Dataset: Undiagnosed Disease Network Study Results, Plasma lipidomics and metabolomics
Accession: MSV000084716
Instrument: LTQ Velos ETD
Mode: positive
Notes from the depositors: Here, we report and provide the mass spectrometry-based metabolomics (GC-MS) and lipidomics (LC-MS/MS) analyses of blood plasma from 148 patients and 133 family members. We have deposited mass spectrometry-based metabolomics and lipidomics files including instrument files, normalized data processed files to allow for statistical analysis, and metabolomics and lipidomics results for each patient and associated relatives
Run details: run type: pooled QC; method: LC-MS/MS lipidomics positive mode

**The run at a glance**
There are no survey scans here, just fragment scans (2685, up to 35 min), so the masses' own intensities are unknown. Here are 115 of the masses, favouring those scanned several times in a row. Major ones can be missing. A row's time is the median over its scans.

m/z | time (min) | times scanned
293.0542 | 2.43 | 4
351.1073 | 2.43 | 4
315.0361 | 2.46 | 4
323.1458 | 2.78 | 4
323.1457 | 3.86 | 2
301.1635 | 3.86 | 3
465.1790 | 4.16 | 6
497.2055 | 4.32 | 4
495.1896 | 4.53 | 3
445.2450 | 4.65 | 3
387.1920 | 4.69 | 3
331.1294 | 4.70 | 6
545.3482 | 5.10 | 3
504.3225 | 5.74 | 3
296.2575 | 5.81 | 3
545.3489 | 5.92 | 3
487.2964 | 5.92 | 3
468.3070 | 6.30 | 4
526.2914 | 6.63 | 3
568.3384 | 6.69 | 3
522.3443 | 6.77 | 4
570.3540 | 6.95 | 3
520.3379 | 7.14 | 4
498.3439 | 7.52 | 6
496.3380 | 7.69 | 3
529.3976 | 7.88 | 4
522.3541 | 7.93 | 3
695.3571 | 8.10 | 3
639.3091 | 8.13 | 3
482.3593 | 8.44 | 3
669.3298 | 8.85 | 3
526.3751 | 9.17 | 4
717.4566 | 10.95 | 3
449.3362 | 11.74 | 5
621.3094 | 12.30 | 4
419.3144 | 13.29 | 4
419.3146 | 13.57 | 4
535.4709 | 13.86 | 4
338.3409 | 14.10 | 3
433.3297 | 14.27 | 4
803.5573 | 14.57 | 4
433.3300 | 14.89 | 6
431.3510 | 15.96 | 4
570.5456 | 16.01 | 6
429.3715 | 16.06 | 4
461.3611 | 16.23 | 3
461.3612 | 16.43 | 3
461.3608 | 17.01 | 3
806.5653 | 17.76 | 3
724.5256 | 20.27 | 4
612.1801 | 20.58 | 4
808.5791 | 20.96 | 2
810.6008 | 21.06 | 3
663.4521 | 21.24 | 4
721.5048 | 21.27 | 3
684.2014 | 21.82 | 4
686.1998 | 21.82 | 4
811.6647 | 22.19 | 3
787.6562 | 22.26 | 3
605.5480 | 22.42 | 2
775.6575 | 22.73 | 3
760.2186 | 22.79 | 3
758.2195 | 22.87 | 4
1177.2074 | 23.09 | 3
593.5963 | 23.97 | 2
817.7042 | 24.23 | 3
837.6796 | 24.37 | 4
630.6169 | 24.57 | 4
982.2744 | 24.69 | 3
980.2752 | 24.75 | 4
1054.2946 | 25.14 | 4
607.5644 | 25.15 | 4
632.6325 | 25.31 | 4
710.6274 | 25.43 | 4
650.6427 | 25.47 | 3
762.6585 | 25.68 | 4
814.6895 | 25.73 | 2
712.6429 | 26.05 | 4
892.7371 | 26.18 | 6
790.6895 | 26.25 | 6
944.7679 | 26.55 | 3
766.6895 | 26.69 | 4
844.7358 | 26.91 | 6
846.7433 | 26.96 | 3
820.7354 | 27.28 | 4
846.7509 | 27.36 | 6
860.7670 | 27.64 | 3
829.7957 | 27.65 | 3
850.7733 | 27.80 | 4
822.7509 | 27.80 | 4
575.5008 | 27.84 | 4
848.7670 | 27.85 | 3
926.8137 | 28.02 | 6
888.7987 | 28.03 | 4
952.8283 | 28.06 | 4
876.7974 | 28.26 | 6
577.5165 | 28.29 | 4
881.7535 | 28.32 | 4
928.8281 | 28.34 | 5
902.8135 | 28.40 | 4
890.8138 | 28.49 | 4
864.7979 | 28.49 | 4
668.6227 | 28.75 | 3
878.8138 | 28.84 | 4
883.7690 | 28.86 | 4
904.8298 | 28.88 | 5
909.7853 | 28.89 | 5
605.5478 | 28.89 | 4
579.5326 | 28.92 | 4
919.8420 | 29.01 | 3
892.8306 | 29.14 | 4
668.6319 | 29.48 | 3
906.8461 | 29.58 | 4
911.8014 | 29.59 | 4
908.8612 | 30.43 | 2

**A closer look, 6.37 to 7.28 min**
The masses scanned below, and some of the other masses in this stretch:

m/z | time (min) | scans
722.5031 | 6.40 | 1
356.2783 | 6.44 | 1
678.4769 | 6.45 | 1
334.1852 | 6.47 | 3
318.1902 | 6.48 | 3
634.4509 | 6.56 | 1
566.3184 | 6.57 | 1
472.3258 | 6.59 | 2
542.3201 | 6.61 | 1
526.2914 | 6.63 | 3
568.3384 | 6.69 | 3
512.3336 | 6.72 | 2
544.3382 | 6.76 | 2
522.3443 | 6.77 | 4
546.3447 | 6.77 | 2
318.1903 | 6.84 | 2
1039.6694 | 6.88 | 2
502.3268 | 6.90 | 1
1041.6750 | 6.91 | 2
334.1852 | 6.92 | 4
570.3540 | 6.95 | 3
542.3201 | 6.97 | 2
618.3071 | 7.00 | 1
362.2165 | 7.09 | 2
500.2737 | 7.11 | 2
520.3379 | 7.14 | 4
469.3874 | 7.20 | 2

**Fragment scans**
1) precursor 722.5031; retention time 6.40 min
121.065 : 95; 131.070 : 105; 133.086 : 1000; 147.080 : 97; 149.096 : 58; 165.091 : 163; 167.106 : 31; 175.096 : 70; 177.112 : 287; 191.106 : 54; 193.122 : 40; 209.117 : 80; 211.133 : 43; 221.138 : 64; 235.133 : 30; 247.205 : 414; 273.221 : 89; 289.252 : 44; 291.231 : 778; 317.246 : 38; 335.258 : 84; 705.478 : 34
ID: [M+NH4]+ of C37H68O12; a weak lead is CCCCCCCCCc1ccc(OCCOCCOCCOCCOCCOCCOCCOCCOCCOCCOCCO)cc1 or something close to it. Estimated probability 0.53.
Peaks:
335.258 = C21H35O3+
291.231 = C19H31O2+
289.252 = C20H33O+
273.221 = C19H29O+
247.205 = C17H27O+
221.138 = C10H21O5+
211.133 = C12H19O3+
209.117 = C12H17O3+
193.122 = C12H17O2+
191.106 = C12H15O2+
177.112 = C8H17O4+
175.096 = C8H15O4+
165.091 = C10H13O2+
149.096 = C10H13O+
147.080 = C10H11O+
133.086 = C6H13O3+
131.070 = C6H11O3+
121.065 = C8H9O+
Candidates for C37H68O12 [M+NH4]+, with the chance of each:
39% CCCCCCCCCc1ccc(OCCOCCOCCOCCOCCOCCOCCOCCOCCOCCOCCO)cc1
5% CCCCCCC(C)(C)c1ccc(OCCOCCOCCOCCOCCOCCOCCOCCOCCOCCOCCO)cc1
5% CCC(C)CCC(CC)c1ccc(OCCOCCOCCOCCOCCOCCOCCOCCOCCOCCOCCO)cc1
4% CCCCCC(C)(CC)c1ccc(OCCOCCOCCOCCOCCOCCOCCOCCOCCOCCOCCO)cc1
47% none of these

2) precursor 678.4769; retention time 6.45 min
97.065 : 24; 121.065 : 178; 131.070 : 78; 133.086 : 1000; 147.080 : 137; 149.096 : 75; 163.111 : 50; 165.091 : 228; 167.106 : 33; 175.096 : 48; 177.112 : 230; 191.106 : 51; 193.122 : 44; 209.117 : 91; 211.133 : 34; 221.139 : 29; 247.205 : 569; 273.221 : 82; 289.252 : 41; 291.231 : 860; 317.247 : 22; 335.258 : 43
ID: [M+NH4]+ of C35H64O11; a weak lead is CCCCCCCCCc1ccc(OCCOCCOCCOCCOCCOCCOCCOCCOCCOCCO)cc1 or something close to it. Estimated probability 0.53.
Peaks:
335.258 = C21H35O3+
291.231 = C19H31O2+
289.252 = C20H33O+
273.221 = C19H29O+
247.205 = C17H27O+
209.117 = C12H17O3+
193.122 = C12H17O2+
191.106 = C12H15O2+
177.112 = C8H17O4+
175.096 = C8H15O4+
165.091 = C10H13O2+
163.111 = C11H15O+
149.096 = C10H13O+
147.080 = C10H11O+
133.086 = C6H13O3+
131.070 = C6H11O3+
121.065 = C8H9O+
Candidates for C35H64O11 [M+NH4]+, with the chance of each:
34% CCCCCCCCCc1ccc(OCCOCCOCCOCCOCCOCCOCCOCCOCCOCCO)cc1
6% CC(C)CC(C)CC(C)c1ccc(OCCOCCOCCOCCOCCOCCOCCOCCOCCOCCO)cc1
6% CCC(C)CCC(CC)c1ccc(OCCOCCOCCOCCOCCOCCOCCOCCOCCOCCO)cc1
4% CCCCCCC(C)(C)c1ccc(OCCOCCOCCOCCOCCOCCOCCOCCOCCOCCO)cc1
3% CC(C)CCCCCCc1ccc(OCCOCCOCCOCCOCCOCCOCCOCCOCCOCCO)cc1
47% none of these

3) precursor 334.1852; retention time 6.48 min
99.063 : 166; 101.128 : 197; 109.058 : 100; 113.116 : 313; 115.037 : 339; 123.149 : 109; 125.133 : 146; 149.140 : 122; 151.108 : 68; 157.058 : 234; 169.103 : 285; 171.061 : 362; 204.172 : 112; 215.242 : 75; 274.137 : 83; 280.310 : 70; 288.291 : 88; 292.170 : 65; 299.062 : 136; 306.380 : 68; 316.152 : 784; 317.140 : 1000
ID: Composition C15H28NO7+; not identified further. A better scan would help confirm this. Much of the strong signal is not assigned to this ion.

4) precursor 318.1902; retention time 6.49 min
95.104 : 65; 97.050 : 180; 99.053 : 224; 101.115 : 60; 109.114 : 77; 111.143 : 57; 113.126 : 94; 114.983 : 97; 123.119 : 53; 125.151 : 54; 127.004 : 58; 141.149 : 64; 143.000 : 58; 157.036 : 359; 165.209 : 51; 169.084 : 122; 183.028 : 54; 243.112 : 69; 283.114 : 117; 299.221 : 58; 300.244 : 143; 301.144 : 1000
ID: Composition C15H28NO6+; not identified further. A better scan would help confirm this. Much of the strong signal is not assigned to this ion.

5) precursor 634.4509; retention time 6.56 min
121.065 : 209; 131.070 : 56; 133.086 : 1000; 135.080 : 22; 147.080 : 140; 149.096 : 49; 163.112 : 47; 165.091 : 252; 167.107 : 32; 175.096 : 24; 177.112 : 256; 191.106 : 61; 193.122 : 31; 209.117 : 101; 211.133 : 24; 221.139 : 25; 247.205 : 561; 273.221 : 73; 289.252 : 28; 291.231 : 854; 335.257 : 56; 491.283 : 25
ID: Tentatively Nonoxynol-9, CCCCCCCCCc1ccc(OCCOCCOCCOCCOCCOCCOCCOCCOCCO)cc1 (C33H60O10, [M+NH4]+). Estimated probability 0.52. Likely class: Phenol ethers.
Peaks:
335.257 = C21H35O3+
291.231 = C19H31O2+
273.221 = C19H29O+
247.205 = C17H27O+
209.117 = C12H17O3+
191.106 = C12H15O2+
177.112 = C8H17O4+
165.091 = C10H13O2+
163.112 = C11H15O+
149.096 = C10H13O+
147.080 = C10H11O+
133.086 = C6H13O3+
131.070 = C6H11O3+
121.065 = C8H9O+
Candidates for C33H60O10 [M+NH4]+, with the chance of each:
52% Nonoxynol-9, CCCCCCCCCc1ccc(OCCOCCOCCOCCOCCOCCOCCOCCOCCO)cc1
7% CCC(C)CCC(CC)c1ccc(OCCOCCOCCOCCOCCOCCOCCOCCOCCO)cc1
6% CCC(C)CC(C)(CC)c1ccc(OCCOCCOCCOCCOCCOCCOCCOCCOCCO)cc1
5% CCCCCCC(C)(C)c1ccc(OCCOCCOCCOCCOCCOCCOCCOCCOCCO)cc1
30% none of these

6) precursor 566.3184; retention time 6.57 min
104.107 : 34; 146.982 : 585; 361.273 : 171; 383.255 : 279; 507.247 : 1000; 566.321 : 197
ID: Probably LPC 20:4, C28H50NO7P, as [M+Na]+. Estimated probability 0.89.
Peaks:
566.321 = C28H50NNaO7P+ precursor
507.247 = C25H41NaO7P+ (C3H9N lost)
361.273 = C23H37O3+
146.982 = C2H5NaO4P+

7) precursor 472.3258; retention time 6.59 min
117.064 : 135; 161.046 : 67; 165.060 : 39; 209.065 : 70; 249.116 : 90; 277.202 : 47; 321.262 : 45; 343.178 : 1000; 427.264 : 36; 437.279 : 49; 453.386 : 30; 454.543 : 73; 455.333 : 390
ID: Composition C25H46NO7+; not identified further. A better scan would help confirm this.

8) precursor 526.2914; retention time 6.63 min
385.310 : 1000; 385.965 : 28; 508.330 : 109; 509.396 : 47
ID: Composition C27H45NO7P+; not identified further. Estimated probability 0.98. Likely class: Glycerophospholipids. A better scan would help confirm this.
Peaks:
385.310 = C26H41O2+ (CH4NO5P lost)

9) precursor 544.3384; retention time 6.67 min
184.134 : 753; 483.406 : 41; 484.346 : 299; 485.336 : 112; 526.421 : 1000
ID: Ion formula probably C28H51NO7P+. A better scan would help confirm this. Much of the strong signal is not assigned to this ion.

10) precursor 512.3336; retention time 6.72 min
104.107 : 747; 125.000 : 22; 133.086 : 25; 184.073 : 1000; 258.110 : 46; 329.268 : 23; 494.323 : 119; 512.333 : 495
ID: Tentatively the lipid LPC 16:0;O (C24H50NO8P, [M+H]+). Estimated probability 0.99.
Peaks:
512.333 = C24H51NO8P+ precursor
494.323 = C24H49NO7P+ (H2O lost)
258.110 = C8H21NO6P+
184.073 = C5H15NO4P+
104.107 = C5H14NO+

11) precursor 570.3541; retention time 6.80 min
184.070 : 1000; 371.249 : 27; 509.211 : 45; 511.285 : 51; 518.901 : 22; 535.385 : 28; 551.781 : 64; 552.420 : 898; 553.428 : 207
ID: Ion formula probably C30H53NO7P+. A better scan would help confirm this. Much of the strong signal is not assigned to this ion.

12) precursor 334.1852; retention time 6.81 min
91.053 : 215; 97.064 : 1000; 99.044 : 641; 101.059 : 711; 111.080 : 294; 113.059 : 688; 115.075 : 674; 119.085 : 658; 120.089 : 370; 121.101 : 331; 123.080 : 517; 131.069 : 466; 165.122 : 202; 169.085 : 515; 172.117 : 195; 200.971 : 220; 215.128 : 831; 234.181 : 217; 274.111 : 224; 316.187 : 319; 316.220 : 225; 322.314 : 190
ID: Ion C15H28NO7+, likely [M+NH4]+ of C15H24O7; structure open. A better scan would help confirm this. Estimated probability 0.72.
Peaks:
215.128 = C11H19O4+ (C4H9NO3 lost)
169.085 = C9H13O3+ (C6H15NO4 lost)
131.069 = C6H11O3+
123.080 = C8H11O+
121.101 = C9H13+
119.085 = C9H11+
115.075 = C6H11O2+
113.059 = C6H9O2+
111.080 = C7H11O+
101.059 = C5H9O2+
99.044 = C5H7O2+
97.064 = C6H9O+
91.053 = C7H7+

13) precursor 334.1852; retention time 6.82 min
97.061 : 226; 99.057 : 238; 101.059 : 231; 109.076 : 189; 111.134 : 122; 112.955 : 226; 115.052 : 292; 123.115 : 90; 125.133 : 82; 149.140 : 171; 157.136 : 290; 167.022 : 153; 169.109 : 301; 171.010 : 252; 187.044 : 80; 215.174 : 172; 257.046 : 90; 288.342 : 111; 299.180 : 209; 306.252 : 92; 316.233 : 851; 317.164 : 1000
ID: Composition C15H28NO7+; not identified further. A better scan would help confirm this. Much of the strong signal is not assigned to this ion.

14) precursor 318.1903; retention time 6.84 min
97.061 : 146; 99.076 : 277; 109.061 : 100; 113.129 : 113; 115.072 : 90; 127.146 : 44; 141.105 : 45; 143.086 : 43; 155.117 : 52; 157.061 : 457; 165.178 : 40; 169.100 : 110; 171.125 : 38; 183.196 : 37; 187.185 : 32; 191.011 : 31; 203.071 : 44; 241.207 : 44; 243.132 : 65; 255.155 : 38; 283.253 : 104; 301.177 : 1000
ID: Composition C15H28NO6+; not identified further. A better scan would help confirm this. Much of the strong signal is not assigned to this ion.

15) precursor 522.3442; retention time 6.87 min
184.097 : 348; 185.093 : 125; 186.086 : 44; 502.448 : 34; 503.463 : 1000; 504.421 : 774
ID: Ion formula probably C26H51NO7P+. The selected precursor is its M+2 isotope peak.

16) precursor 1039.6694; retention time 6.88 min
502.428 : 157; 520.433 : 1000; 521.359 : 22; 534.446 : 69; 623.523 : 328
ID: Ion formula probably C52H101N2O14P2+. A better scan would help confirm this. Much of the strong signal is not assigned to this ion.

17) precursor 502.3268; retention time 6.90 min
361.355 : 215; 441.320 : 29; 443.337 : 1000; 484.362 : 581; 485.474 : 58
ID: Ion formula probably C26H49NO6P+. A better scan would help confirm this.

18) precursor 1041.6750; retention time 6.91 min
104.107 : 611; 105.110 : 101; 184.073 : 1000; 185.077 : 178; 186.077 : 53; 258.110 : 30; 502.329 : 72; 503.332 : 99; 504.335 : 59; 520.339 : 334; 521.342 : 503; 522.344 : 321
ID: Ion formula probably C52H101N2O14P2+. The selected precursor is its M+2 isotope peak. Estimated probability 0.80.

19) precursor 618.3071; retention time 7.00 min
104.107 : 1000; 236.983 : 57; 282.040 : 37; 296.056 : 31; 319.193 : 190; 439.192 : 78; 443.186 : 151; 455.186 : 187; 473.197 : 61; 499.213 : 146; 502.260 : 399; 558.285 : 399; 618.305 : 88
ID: Mass differences fit C2H4O2 to 558.285. Fragments with one fitting formula: 104.107 C5H14NO+.

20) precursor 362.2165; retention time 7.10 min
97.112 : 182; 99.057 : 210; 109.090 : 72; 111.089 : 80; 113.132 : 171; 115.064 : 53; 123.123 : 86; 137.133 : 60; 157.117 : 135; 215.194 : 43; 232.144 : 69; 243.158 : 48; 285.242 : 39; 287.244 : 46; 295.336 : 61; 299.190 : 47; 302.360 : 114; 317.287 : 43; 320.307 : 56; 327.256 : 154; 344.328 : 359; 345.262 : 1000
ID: Composition C17H32NO7+; not identified further. A better scan would help confirm this. Much of the strong signal is not assigned to this ion.

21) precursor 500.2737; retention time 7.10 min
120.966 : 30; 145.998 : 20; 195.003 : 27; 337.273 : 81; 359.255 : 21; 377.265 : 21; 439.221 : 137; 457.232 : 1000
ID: Tentatively the lipid LPE 18:2 (C23H44NO7P, [M+Na]+). Estimated probability 0.53.
Peaks:
457.232 = C21H39NaO7P+ (C2H5N lost)
439.221 = C21H37NaO6P+ (C2H7NO lost)
337.273 = C21H37O3+ (C2H7NNaO4P lost)

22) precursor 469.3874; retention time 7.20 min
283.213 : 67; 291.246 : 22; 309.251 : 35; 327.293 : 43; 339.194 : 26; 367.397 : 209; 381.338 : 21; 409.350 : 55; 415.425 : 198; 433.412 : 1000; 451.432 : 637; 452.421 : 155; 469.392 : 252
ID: Ion formula probably C28H53O5+. A better scan would help confirm this. Much of the strong signal is not assigned to this ion.

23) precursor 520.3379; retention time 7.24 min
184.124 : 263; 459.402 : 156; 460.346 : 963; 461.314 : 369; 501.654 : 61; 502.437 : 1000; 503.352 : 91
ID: Ion formula probably C26H51NO7P+. A better scan would help confirm this. Much of the strong signal is not assigned to this ion.

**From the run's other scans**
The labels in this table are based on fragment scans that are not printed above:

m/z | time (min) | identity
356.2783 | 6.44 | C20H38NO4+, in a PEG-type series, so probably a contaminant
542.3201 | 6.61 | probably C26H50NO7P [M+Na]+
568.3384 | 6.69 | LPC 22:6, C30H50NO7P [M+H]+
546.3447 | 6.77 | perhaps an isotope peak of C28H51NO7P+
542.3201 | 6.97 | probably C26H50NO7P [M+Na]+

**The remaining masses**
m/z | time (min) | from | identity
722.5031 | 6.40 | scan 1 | tentatively CCCCCCCCCc1ccc(OCCOCCOCCOCCOCCOCCOCCOCCOCCOCCOCCO)cc1 or an isomer, C37H68O12 [M+NH4]+, usually a lab contaminant
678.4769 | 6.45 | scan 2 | tentatively CCCCCCCCCc1ccc(OCCOCCOCCOCCOCCOCCOCCOCCOCCOCCO)cc1 or an isomer, C35H64O11 [M+NH4]+, usually a lab contaminant
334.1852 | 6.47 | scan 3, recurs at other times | probably C15H28NO7+ (the spectrum may be mixed) (perhaps background, or a peak's tail)
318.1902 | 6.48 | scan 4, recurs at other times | probably C15H28NO6+ (the spectrum may be mixed) (perhaps background, or a peak's tail)
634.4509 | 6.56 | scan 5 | tentatively Nonoxynol-9, C33H60O10 [M+NH4]+, usually a lab contaminant
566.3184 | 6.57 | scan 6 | likely LPC 20:4, C28H50NO7P [M+Na]+
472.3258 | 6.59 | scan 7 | probably C25H46NO7+
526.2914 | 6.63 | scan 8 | probably C27H45NO7P+
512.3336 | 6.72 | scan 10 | tentatively LPC 16:0;O, C24H50NO8P [M+H]+
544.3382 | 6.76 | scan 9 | tentatively C28H51NO7P+ (the spectrum may be mixed)
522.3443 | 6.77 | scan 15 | perhaps an isotope peak of C26H51NO7P+
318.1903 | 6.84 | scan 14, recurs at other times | probably C15H28NO6+ (the spectrum may be mixed) (perhaps background, or a peak's tail)
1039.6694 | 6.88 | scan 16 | tentatively C52H101N2O14P2+ (the spectrum may be mixed)
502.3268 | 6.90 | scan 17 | tentatively C26H49NO6P+
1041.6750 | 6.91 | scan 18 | perhaps an isotope peak of C52H101N2O14P2+
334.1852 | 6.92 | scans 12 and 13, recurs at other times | probably C15H24O7 [M+NH4]+ (perhaps background, or a peak's tail)
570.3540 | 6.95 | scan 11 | tentatively C30H53NO7P+ (the spectrum may be mixed)
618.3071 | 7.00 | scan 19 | not assigned
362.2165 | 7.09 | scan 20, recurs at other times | probably C17H32NO7+ (the spectrum may be mixed) (perhaps background, or a peak's tail)
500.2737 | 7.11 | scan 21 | tentatively LPE 18:2, C23H44NO7P [M+Na]+
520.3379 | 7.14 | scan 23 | tentatively C26H51NO7P+ (the spectrum may be mixed)
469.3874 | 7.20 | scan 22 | tentatively C28H53O5+ (the spectrum may be mixed)